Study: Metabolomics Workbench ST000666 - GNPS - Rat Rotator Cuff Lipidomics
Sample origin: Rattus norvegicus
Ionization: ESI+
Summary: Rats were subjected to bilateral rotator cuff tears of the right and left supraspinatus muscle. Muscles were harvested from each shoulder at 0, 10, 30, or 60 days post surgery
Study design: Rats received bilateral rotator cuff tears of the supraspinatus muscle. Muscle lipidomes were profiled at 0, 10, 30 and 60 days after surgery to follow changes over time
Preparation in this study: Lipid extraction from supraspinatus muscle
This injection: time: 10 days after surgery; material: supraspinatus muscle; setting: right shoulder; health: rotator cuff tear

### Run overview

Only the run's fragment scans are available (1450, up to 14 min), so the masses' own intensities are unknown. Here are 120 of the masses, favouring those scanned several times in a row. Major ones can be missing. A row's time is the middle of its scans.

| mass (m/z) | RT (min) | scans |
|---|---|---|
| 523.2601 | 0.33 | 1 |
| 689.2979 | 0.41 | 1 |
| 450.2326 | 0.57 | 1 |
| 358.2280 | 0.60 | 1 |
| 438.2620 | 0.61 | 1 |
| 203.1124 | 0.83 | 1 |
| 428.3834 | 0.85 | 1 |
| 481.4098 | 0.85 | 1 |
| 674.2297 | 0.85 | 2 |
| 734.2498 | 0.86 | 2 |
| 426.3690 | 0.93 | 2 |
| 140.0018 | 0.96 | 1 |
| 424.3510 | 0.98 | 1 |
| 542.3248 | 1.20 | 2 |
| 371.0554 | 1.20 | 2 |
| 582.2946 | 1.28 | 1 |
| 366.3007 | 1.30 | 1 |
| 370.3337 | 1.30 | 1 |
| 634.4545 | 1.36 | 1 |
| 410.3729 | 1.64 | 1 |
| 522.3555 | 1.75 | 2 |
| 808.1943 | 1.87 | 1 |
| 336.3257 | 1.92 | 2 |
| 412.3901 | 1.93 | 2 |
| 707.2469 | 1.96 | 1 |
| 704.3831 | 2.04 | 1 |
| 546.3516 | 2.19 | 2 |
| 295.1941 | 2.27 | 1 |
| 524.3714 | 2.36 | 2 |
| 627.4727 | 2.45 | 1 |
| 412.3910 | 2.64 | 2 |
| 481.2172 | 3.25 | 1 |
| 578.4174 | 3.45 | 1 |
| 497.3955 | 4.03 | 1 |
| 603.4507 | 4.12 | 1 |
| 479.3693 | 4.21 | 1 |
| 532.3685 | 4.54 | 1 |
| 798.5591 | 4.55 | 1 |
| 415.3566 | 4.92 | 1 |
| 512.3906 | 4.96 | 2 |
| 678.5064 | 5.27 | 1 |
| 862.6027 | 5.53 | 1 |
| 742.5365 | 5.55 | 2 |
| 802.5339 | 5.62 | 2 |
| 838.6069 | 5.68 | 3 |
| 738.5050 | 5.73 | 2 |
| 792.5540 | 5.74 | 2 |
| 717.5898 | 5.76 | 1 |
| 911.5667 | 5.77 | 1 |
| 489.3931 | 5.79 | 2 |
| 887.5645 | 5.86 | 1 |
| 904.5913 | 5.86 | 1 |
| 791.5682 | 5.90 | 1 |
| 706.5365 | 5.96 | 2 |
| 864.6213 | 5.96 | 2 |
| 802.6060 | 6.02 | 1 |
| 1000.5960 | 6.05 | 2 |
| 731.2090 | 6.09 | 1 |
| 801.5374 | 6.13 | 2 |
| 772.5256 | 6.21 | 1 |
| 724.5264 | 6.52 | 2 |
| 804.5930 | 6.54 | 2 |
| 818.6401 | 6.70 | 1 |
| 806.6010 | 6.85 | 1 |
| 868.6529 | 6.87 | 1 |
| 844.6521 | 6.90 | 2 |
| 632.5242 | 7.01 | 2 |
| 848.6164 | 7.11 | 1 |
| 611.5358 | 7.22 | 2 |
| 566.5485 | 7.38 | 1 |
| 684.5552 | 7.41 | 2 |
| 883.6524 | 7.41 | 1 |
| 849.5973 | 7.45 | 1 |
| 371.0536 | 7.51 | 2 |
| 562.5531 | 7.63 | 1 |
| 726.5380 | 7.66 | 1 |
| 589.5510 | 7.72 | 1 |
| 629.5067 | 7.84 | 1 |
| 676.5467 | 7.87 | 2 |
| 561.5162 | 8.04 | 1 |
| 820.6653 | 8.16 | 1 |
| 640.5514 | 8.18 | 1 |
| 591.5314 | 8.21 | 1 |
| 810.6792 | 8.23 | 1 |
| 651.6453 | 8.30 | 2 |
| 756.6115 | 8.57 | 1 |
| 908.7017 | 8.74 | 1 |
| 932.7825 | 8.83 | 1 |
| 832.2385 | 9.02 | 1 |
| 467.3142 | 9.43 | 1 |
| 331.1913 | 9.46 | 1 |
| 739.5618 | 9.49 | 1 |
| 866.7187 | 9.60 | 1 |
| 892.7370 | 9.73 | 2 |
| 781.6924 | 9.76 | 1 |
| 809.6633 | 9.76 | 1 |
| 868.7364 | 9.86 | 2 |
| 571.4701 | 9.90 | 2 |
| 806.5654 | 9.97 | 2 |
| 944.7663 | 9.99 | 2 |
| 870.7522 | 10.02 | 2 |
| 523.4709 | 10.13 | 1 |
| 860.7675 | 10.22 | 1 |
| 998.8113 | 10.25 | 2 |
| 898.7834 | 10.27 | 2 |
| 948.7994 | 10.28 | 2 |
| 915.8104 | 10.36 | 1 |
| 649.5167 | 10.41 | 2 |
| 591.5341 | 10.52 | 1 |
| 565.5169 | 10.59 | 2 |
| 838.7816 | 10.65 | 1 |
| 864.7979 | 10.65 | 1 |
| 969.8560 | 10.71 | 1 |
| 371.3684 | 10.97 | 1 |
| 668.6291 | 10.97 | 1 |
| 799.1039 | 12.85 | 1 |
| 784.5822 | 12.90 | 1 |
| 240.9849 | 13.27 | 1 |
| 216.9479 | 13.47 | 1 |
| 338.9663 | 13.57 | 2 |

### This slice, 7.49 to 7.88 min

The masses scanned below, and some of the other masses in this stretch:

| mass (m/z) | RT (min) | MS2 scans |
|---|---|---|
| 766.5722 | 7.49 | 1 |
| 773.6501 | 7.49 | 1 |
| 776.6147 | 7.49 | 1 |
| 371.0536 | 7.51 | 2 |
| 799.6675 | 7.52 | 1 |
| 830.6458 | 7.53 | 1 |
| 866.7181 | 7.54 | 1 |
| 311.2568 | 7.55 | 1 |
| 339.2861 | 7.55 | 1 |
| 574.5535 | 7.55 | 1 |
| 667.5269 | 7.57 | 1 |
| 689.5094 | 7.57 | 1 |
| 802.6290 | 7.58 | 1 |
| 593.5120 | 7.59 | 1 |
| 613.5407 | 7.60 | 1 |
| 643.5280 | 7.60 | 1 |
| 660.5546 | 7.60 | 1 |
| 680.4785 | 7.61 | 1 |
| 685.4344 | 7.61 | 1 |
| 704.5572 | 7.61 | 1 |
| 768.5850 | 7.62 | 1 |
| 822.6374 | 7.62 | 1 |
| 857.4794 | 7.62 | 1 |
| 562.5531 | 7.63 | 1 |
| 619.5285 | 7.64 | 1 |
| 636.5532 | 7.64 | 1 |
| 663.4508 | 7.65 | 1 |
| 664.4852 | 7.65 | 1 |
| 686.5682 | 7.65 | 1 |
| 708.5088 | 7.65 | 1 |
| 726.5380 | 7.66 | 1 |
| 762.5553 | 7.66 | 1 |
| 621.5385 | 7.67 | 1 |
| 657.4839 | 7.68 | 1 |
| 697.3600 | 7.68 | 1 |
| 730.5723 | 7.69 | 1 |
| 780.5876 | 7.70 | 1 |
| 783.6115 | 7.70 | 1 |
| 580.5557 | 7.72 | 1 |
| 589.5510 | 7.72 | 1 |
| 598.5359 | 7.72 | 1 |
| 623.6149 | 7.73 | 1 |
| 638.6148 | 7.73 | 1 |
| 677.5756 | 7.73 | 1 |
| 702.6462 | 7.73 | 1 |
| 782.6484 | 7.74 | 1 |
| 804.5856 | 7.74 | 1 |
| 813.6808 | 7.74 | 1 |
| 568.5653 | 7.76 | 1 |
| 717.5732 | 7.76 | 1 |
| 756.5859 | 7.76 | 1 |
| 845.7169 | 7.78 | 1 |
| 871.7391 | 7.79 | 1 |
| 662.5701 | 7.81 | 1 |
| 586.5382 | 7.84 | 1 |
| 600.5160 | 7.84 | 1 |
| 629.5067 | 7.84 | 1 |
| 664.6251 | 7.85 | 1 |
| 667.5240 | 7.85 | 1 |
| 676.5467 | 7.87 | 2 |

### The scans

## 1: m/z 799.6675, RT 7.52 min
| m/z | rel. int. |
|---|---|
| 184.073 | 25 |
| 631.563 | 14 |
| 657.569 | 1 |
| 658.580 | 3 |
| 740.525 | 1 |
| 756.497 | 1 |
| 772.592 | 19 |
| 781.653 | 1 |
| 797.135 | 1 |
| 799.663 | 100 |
Fragments are those of a sphingomyelin. Mass fits SM 41:2;O2, C46H91N2O6P, as [M+H]+. Sum composition; the individual chains are not resolved.
Fragment ions:
- 184.073 = C5H15NO4P+
- 799.663 = C46H92N2O6P+ (precursor)

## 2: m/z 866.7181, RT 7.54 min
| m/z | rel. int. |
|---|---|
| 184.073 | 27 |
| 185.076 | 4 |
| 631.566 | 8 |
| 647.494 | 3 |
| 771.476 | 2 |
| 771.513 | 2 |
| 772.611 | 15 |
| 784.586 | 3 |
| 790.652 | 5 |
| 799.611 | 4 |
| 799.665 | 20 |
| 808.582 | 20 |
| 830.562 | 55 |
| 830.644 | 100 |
Ion formula probably C55H96NO6+.

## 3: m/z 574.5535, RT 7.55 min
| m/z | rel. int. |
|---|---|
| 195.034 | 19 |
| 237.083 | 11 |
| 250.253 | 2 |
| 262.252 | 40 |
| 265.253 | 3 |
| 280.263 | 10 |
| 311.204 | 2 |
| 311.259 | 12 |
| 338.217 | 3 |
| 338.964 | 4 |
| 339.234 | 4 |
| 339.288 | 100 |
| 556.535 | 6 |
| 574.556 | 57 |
The ion is C38H72NO2+. Another ion of the same compound would help confirm this. Some main peaks are unassigned, so the spectrum may be mixed.

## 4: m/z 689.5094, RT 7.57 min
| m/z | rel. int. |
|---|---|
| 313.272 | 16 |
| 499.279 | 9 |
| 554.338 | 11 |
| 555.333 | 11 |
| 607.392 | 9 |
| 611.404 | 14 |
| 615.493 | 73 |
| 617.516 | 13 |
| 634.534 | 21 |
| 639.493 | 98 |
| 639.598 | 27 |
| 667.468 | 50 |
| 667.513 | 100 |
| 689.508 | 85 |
Ion formula probably C43H70NaO5+. Another ion of the same compound would help confirm this.

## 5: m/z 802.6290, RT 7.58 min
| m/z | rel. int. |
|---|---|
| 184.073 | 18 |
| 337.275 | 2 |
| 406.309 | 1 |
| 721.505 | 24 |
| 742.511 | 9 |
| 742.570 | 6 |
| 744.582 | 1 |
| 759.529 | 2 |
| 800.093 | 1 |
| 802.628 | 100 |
Level 3: PC 37:1 | C45H88NO8P | [M+H]+. Only the total of carbons and double bonds is known.
Fragment ions:
- 184.073 = C5H15NO4P+
- 337.275 = C21H37O3+
- 802.628 = C45H89NO8P+ (precursor)

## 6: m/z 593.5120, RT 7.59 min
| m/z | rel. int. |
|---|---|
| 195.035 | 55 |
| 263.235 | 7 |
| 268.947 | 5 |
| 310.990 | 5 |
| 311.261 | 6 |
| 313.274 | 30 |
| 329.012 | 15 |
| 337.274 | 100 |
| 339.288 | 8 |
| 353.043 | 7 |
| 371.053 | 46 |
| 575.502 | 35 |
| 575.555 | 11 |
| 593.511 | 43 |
Ion formula probably C37H69O5+. This scan alone may not settle the call. Confidence 0.87.
Fragment ions:
- 313.274 = C19H37O3+
- 337.274 = C21H37O3+
- 339.288 = C21H39O3+
- 575.502 = C37H67O4+
- 593.511 = C37H69O5+ (precursor)

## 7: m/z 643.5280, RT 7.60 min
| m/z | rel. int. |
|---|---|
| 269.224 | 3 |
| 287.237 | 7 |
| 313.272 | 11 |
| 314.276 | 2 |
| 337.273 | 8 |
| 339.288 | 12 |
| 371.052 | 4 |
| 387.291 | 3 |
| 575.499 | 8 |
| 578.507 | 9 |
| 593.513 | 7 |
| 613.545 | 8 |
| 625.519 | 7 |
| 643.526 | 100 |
C41H71O5+; most likely C41H70O5 as [M+H]+. No structure assigned. Confidence 0.79.
Fragment ions:
- 287.237 = C20H31O+
- 313.272 = C19H37O3+
- 337.273 = C21H37O3+
- 339.288 = C21H39O3+
- 387.291 = C25H39O3+
- 578.507 = C40H66O2+•
- 593.513 = C37H69O5+
- 625.519 = C41H69O4+
- 643.526 = C41H71O5+ (precursor)

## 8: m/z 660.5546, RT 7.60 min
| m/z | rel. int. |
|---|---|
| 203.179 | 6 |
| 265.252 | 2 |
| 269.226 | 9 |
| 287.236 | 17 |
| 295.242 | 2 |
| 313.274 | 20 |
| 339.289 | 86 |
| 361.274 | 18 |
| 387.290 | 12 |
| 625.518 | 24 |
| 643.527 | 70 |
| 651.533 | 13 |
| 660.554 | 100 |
Appears at about the same time as scan 7, and the two masses fit one molecule, C41H70O5, as [M+H]+ there and [M+NH4]+ here. Lipid: DG 38:5 (C41H70O5, [M+NH4]+). Only the total of carbons and double bonds is known.
Fragment ions:
- 203.179 = C15H23+
- 269.226 = C20H29+
- 287.236 = C20H31O+
- 313.274 = C19H37O3+
- 339.289 = C21H39O3+
- 361.274 = C23H37O3+
- 387.290 = C25H39O3+
- 625.518 = C41H69O4+
- 643.527 = C41H71O5+
- 660.554 = C41H74NO5+ (precursor)

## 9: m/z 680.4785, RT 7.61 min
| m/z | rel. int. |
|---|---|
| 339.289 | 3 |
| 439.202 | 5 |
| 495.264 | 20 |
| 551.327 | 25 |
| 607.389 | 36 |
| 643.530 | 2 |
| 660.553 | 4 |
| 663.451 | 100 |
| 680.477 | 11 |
[M+NH4]+ of C42H63O4P, probably Tris(2,4-di-tert-butylphenyl)phosphate, CC(C)(C)c1ccc(OP(=O)(Oc2ccc(C(C)(C)C)cc2C(C)(C)C)Oc2ccc(C(C)(C)C)cc2C(C)(C)C)c(C(C)(C)C)c1. Confidence 0.73. Likely class: Organic phosphoric acids and derivatives.
Structure candidates for C42H63O4P [M+NH4]+, most likely first:
- Tris(2,4-di-tert-butylphenyl)phosphate, CC(C)(C)c1ccc(OP(=O)(Oc2ccc(C(C)(C)C)cc2C(C)(C)C)Oc2ccc(C(C)(C)C)cc2C(C)(C)C)c(C(C)(C)C)c1 (73%)
- tris(3,5-ditert-butylphenyl) phosphate, CC(C)(C)c1cc(OP(=O)(Oc2cc(C(C)(C)C)cc(C(C)(C)C)c2)Oc2cc(C(C)(C)C)cc(C(C)(C)C)c2)cc(C(C)(C)C)c1 (4%)
- something else (23%)
Fragment ions:
- 439.202 = C26H32O4P+
- 495.264 = C30H40O4P+
- 551.327 = C34H48O4P+
- 607.389 = C38H56O4P+
- 663.451 = C42H64O4P+
- 680.477 = C42H67NO4P+ (precursor)

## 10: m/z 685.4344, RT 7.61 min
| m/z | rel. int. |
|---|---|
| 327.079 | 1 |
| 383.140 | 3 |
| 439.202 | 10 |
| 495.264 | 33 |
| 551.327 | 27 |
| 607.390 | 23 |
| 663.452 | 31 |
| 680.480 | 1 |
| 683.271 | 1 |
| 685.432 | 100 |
Appears at about the same time as scan 9, and together they fit one molecule, C42H63O4P, as [M+NH4]+ there and [M+Na]+ here. That would make the ion C42H63NaO4P+.
Fragment ions:
- 607.390 = C36H57NaO4P+
- 685.432 = C42H63NaO4P+ (precursor)

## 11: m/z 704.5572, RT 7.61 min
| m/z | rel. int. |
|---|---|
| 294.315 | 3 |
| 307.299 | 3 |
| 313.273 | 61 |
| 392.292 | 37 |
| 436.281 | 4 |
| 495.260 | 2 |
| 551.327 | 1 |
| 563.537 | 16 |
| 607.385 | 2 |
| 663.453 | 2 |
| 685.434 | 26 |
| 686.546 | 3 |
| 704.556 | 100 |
C39H79NO7P+; most likely C39H78NO7P as [M+H]+. No structure assigned. Confidence 0.98. Likely class: Glycerophospholipids.
Fragment ions:
- 294.315 = C20H40N+
- 307.299 = C21H39O+
- 313.273 = C19H37O3+
- 392.292 = C20H43NO4P+
- 436.281 = C21H43NO6P+
- 563.537 = C37H71O3+
- 686.546 = C39H77NO6P+
- 704.556 = C39H79NO7P+ (precursor)

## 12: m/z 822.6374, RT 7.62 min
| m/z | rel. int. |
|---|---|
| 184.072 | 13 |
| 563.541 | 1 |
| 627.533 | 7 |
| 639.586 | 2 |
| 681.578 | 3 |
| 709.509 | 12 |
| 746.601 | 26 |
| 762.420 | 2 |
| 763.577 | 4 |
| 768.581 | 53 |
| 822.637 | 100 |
C48H89NO7P+; most likely C48H88NO7P as [M+H]+. No structure assigned. This scan alone may not settle the call. Confidence 0.71.
Fragment ions:
- 184.072 = C5H15NO4P+
- 627.533 = C41H71O4+
- 709.509 = C40H72NO7P+•
- 746.601 = C46H83O5P+•
- 768.581 = C48H81O5P+•
- 822.637 = C48H89NO7P+ (precursor)

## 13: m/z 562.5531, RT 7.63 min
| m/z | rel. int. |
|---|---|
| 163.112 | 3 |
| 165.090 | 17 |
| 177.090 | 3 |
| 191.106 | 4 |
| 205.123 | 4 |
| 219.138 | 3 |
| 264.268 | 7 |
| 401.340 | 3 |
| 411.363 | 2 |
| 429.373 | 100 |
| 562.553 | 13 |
Ion formula probably C37H72NO2+. This scan alone may not settle the call. Some main peaks are unassigned, so the spectrum may be mixed.

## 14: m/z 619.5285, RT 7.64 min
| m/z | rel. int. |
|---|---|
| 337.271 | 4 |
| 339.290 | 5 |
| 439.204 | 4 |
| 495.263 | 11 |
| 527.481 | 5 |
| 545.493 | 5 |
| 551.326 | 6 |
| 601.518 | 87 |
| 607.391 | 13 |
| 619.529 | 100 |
C39H71O5+; most likely C39H70O5 as [M+H]+. No structure assigned. Confidence 0.95. Likely class: Glycerolipids.
Fragment ions:
- 339.290 = C21H39O3+
- 527.481 = C36H63O2+
- 545.493 = C36H65O3+
- 601.518 = C39H69O4+
- 619.529 = C39H71O5+ (precursor)

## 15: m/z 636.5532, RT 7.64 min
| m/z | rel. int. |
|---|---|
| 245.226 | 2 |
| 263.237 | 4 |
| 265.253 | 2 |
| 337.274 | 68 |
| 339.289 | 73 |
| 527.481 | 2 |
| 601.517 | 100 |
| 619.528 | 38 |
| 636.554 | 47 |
Appears at about the same time as scan 14, and the two masses fit one molecule, C39H70O5, as [M+H]+ there and [M+NH4]+ here. The fragments point to diacylglycerol: DG 18:1_18:2, C39H70O5, [M+NH4]+. Chain lengths come from the fragments; sn-positions and double-bond positions are open.
Fragment ions:
- 263.237 = C18H31O+
- 337.274 = C21H37O3+
- 339.289 = C21H39O3+
- 601.517 = C39H69O4+
- 619.528 = C39H71O5+

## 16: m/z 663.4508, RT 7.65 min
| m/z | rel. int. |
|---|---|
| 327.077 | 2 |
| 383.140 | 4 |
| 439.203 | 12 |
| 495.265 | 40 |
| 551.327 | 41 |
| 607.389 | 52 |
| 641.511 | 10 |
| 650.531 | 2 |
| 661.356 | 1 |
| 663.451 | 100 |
Appears at about the same time as scan 9, and the two masses fit one molecule, C42H63O4P, as [M+NH4]+ there and [M+H]+ here. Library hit: Tris(2,4-di-tert-butylphenyl)phosphate; C42H63O4P; [M+H]+; CC(C)(C)c1ccc(OP(=O)(Oc2ccc(C(C)(C)C)cc2C(C)(C)C)Oc2ccc(C(C)(C)C)cc2C(C)(C)C)c(C(C)(C)C)c1.
Fragment ions:
- 383.140 = C22H24O4P+
- 439.203 = C26H32O4P+
- 495.265 = C30H40O4P+
- 551.327 = C34H48O4P+
- 607.389 = C38H56O4P+
- 663.451 = C42H64O4P+ (precursor)

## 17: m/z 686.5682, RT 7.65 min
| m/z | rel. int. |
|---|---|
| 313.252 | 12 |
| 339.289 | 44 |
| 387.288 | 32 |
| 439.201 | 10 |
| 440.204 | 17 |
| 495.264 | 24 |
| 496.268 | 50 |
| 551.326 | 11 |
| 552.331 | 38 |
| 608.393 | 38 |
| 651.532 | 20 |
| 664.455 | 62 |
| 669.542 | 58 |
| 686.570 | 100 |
Fragments are those of a diacylglycerol. Mass fits DG 18:1_22:5, C43H72O5, as [M+NH4]+. Double-bond positions are not determined.
Fragment ions:
- 313.252 = C22H33O+
- 339.289 = C21H39O3+
- 387.288 = C25H39O3+
- 651.532 = C43H71O4+
- 669.542 = C43H73O5+
- 686.570 = C43H76NO5+ (precursor)

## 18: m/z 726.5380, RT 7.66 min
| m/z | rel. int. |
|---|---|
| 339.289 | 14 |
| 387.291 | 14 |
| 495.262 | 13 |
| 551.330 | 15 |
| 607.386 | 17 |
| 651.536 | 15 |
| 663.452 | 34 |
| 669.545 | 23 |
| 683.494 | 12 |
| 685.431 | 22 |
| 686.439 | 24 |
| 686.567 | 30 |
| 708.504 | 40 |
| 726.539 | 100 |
Comes out with scan 11, and the two masses fit one molecule, C39H78NO7P, as [M+H]+ there and [M+Na]+ here. That would make the ion C39H78NNaO7P+.

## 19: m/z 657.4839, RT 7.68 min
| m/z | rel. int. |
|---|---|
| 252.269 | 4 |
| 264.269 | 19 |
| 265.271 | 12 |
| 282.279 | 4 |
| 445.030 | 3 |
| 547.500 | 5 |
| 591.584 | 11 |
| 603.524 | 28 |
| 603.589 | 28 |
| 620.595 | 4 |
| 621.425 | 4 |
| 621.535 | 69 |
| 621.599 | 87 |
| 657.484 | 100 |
Comes out with scan 15, and together they fit one molecule, C39H70O5, as [M+NH4]+ there and [M+K]+ here. That would make the ion C39H70KO5+.

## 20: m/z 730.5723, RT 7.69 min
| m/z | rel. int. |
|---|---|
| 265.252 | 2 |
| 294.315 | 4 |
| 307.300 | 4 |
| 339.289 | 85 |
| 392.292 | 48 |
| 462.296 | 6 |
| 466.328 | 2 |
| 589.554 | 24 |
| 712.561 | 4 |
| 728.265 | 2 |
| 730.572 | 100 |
Tentatively the lipid PE O-36:2 (C41H80NO7P, [M+H]+). Confidence 0.55.
Fragment ions:
- 294.315 = C20H40N+
- 307.300 = C21H39O+
- 339.289 = C21H39O3+
- 392.292 = C20H43NO4P+
- 462.296 = C23H45NO6P+
- 589.554 = C39H73O3+
- 712.561 = C41H79NO6P+
- 730.572 = C41H81NO7P+ (precursor)

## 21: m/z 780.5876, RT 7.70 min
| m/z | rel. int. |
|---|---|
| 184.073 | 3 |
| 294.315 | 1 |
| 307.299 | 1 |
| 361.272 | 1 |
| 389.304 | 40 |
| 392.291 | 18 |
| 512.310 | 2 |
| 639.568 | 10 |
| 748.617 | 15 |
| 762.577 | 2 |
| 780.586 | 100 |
The ion is C45H83NO7P+. Confidence 0.99.
Fragment ions:
- 184.073 = C5H15NO4P+
- 389.304 = C25H41O3+
- 392.291 = C20H43NO4P+
- 639.568 = C43H75O3+
- 780.586 = C45H83NO7P+ (precursor)

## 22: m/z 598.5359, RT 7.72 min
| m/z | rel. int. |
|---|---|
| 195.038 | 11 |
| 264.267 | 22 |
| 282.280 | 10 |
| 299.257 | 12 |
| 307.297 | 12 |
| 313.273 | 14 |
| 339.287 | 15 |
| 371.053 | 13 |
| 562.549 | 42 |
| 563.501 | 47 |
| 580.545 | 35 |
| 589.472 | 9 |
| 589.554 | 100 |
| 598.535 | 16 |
The ion is C36H72NO5+. Some main peaks are unassigned, so the spectrum may be mixed.

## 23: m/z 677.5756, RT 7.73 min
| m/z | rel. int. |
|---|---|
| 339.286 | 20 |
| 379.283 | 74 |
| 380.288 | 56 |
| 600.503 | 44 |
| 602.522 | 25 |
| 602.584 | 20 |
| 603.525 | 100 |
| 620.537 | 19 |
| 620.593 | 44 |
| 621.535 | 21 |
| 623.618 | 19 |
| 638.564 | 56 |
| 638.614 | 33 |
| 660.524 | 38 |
Reads as inorganic or metal-containing ion. This scan alone may not settle the call. Confidence 0.55.

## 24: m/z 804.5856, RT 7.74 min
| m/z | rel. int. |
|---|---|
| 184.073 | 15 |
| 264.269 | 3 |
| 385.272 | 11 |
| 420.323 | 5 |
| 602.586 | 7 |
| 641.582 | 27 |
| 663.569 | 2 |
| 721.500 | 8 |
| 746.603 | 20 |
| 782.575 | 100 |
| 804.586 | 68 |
The ion is C47H83NO7P+. This scan alone may not settle the call.

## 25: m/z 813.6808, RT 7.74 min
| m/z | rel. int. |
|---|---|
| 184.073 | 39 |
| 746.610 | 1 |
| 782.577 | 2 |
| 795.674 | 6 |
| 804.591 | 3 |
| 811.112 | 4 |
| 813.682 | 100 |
sphingomyelin; SM 42:2;O2; C47H93N2O6P; [M+H]+.
Fragment ions:
- 184.073 = C5H15NO4P+
- 795.674 = C47H92N2O5P+
- 813.682 = C47H94N2O6P+ (precursor)

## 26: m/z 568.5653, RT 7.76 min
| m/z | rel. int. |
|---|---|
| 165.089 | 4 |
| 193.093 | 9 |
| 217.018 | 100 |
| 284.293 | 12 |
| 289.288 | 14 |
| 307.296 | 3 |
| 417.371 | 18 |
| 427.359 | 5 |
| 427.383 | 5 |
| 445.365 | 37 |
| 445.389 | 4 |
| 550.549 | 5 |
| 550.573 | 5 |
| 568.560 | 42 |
Ion formula probably C36H74NO3+.

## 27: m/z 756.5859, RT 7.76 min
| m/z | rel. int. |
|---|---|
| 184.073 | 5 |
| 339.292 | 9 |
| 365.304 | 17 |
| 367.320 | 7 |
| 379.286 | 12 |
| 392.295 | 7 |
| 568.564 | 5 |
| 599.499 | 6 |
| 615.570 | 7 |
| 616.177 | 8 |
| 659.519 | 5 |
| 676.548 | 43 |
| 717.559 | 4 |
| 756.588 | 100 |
The ion is C43H83NO7P+. Confidence 0.95. Likely class: Glycerophospholipids.
Fragment ions:
- 184.073 = C5H15NO4P+
- 339.292 = C24H37N+•
- 365.304 = C23H41O3+
- 367.320 = C23H43O3+
- 379.286 = C23H39O4+
- 392.295 = C27H38NO+
- 568.564 = C36H74NO3+
- 615.570 = C41H75O3+
- 659.519 = C41H72O4P+
- 756.588 = C43H83NO7P+ (precursor)

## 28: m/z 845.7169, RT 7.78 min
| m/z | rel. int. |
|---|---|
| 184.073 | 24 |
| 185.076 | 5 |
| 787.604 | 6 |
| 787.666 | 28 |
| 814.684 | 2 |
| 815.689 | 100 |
Tentatively the lipid HexCer 42:1;O3 (C48H93NO9, [M+NH4]+). This scan alone may not settle the call. Confidence 0.65.
Fragment ions:
- 787.666 = C46H91O9+

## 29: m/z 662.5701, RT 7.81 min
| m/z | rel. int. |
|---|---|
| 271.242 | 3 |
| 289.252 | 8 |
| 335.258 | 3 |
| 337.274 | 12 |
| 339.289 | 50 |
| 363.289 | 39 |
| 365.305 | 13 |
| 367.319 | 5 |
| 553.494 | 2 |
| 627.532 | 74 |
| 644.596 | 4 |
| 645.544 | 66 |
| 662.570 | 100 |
Fragments are those of a diacylglycerol. Mass fits DG 18:1_20:3, C41H72O5, as [M+NH4]+.
Fragment ions:
- 271.242 = C20H31+
- 289.252 = C20H33O+
- 335.258 = C21H35O3+
- 337.274 = C21H37O3+
- 339.289 = C21H39O3+
- 363.289 = C23H39O3+
- 365.305 = C23H41O3+
- 367.319 = C23H43O3+
- 627.532 = C41H71O4+
- 645.544 = C41H73O5+
- 662.570 = C41H76NO5+ (precursor)

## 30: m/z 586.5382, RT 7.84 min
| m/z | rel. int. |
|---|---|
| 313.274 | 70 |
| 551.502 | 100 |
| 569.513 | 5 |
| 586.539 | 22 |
C35H72NO5+; most likely C35H68O5 as [M+NH4]+. No structure assigned. Confidence 0.99. Likely class: Glycerolipids.
Fragment ions:
- 313.274 = C19H37O3+
- 551.502 = C35H67O4+
- 569.513 = C35H69O5+
- 586.539 = C35H72NO5+ (precursor)

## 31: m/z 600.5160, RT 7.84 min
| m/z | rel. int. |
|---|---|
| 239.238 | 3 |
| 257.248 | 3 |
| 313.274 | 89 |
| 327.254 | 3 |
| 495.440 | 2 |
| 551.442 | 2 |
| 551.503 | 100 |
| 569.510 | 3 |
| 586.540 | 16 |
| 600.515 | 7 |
The ion is C35H70NO6+.

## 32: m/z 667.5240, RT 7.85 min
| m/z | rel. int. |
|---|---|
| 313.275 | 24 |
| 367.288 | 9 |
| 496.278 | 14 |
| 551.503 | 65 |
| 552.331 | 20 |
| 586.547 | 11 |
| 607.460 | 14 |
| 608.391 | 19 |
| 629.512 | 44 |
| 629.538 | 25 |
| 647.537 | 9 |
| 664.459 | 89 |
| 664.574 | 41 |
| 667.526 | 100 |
Elutes with scan 29, and the two masses fit one molecule, C41H72O5, as [M+NH4]+ there and [M+Na]+ here. That would make the ion C41H72NaO5+.

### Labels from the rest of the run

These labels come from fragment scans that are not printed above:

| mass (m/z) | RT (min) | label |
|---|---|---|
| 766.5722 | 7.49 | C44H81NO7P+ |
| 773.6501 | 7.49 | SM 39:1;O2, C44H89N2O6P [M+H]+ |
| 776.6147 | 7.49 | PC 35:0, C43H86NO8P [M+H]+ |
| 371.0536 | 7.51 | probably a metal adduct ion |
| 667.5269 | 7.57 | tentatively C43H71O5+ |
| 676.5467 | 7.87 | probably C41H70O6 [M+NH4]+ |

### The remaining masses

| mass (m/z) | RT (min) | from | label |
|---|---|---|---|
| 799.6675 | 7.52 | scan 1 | SM 41:2;O2, C46H91N2O6P [M+H]+ |
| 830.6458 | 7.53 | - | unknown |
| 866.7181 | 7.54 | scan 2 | tentatively C55H96NO6+ |
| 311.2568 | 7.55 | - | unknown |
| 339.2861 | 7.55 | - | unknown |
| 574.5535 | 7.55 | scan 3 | probably C38H72NO2+ (the spectrum may be mixed) |
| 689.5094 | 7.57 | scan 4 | tentatively C43H70NaO5+ |
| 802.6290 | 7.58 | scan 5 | PC 37:1, C45H88NO8P [M+H]+ |
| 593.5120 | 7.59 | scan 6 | tentatively C37H69O5+ |
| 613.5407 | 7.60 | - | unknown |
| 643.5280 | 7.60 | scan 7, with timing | probably [M+H]+ of the molecule that gives 660.5546 (DG 38:5) |
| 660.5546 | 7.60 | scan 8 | DG 38:5, C41H70O5 [M+NH4]+ |
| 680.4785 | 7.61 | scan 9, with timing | probably [M+NH4]+ of the molecule that gives 663.4508 (putatively Tris(2,4-di-tert-butylphenyl)phosphate), usually a lab contaminant |
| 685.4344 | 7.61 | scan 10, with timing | probably [M+Na]+ of the molecule that gives 663.4508 (putatively Tris(2,4-di-tert-butylphenyl)phosphate), usually a lab contaminant |
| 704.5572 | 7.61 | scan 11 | probably C39H78NO7P [M+H]+ |
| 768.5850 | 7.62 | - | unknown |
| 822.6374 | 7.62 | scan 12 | probably C48H88NO7P [M+H]+ |
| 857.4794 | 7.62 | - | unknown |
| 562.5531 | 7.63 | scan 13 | tentatively C37H72NO2+ (the spectrum may be mixed) |
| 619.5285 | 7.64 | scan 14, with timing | probably [M+H]+ of the molecule that gives 636.5532 (DG 18:1_18:2) |
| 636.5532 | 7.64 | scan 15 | DG 18:1_18:2, C39H70O5 [M+NH4]+ |
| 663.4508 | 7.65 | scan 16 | putatively Tris(2,4-di-tert-butylphenyl)phosphate, C42H63O4P [M+H]+, usually a lab contaminant |
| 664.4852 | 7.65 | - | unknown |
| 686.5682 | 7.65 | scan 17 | DG 18:1_22:5, C43H72O5 [M+NH4]+ |
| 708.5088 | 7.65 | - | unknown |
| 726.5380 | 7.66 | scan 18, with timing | probably [M+Na]+ of the molecule that gives 704.5572 (C39H78NO7P) |
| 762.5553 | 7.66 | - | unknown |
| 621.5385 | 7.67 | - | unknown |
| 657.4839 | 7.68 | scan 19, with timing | probably [M+K]+ of the molecule that gives 636.5532 (DG 18:1_18:2) |
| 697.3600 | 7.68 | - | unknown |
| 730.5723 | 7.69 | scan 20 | tentatively PE O-36:2, C41H80NO7P [M+H]+ |
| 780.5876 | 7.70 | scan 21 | C45H83NO7P+ |
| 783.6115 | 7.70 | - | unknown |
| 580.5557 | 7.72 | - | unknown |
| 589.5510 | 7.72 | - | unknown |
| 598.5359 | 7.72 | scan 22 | probably C36H72NO5+ (the spectrum may be mixed) |
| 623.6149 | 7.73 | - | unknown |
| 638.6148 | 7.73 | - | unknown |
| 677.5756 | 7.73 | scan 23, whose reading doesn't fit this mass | unknown |
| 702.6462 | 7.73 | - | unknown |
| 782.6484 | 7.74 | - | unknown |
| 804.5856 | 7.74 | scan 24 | probably C47H83NO7P+ |
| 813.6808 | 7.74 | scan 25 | SM 42:2;O2, C47H93N2O6P [M+H]+ |
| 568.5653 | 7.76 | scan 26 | tentatively C36H74NO3+ |
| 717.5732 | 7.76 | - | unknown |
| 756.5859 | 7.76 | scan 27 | C43H83NO7P+ |
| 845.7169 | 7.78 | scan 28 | tentatively HexCer 42:1;O3, C48H93NO9 [M+NH4]+ |
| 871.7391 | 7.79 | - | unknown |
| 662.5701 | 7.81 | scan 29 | DG 18:1_20:3, C41H72O5 [M+NH4]+ |
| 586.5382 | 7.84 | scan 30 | probably C35H68O5 [M+NH4]+ |
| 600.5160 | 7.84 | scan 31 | probably C35H70NO6+ |
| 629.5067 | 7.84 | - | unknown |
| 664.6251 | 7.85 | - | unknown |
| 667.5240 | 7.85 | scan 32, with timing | probably [M+Na]+ of the molecule that gives 662.5701 (DG 18:1_20:3) |

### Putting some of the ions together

- At 7.60 min, 2 masses probably come from one molecule, DG 38:5 (C41H70O5): 660.5546 [M+NH4]+ and 643.5280 [M+H]+.
- At 7.61 min, 2 masses probably come from one molecule, C39H78NO7P: 704.5572 [M+H]+ and 726.5380 [M+Na]+.
- At 7.64 min, 3 masses probably come from one molecule, DG 18:1_18:2 (C39H70O5): 636.5532 [M+NH4]+, 619.5285 [M+H]+ and 657.4839 [M+K]+.
- At 7.65 min, 3 masses probably come from one molecule, putatively Tris(2,4-di-tert-butylphenyl)phosphate (C42H63O4P), usually a lab contaminant: 663.4508 [M+H]+, 685.4344 [M+Na]+ and 680.4785 [M+NH4]+.
- At 7.81 min, 2 masses probably come from one molecule, DG 18:1_20:3 (C41H72O5): 662.5701 [M+NH4]+ and 667.5240 [M+Na]+.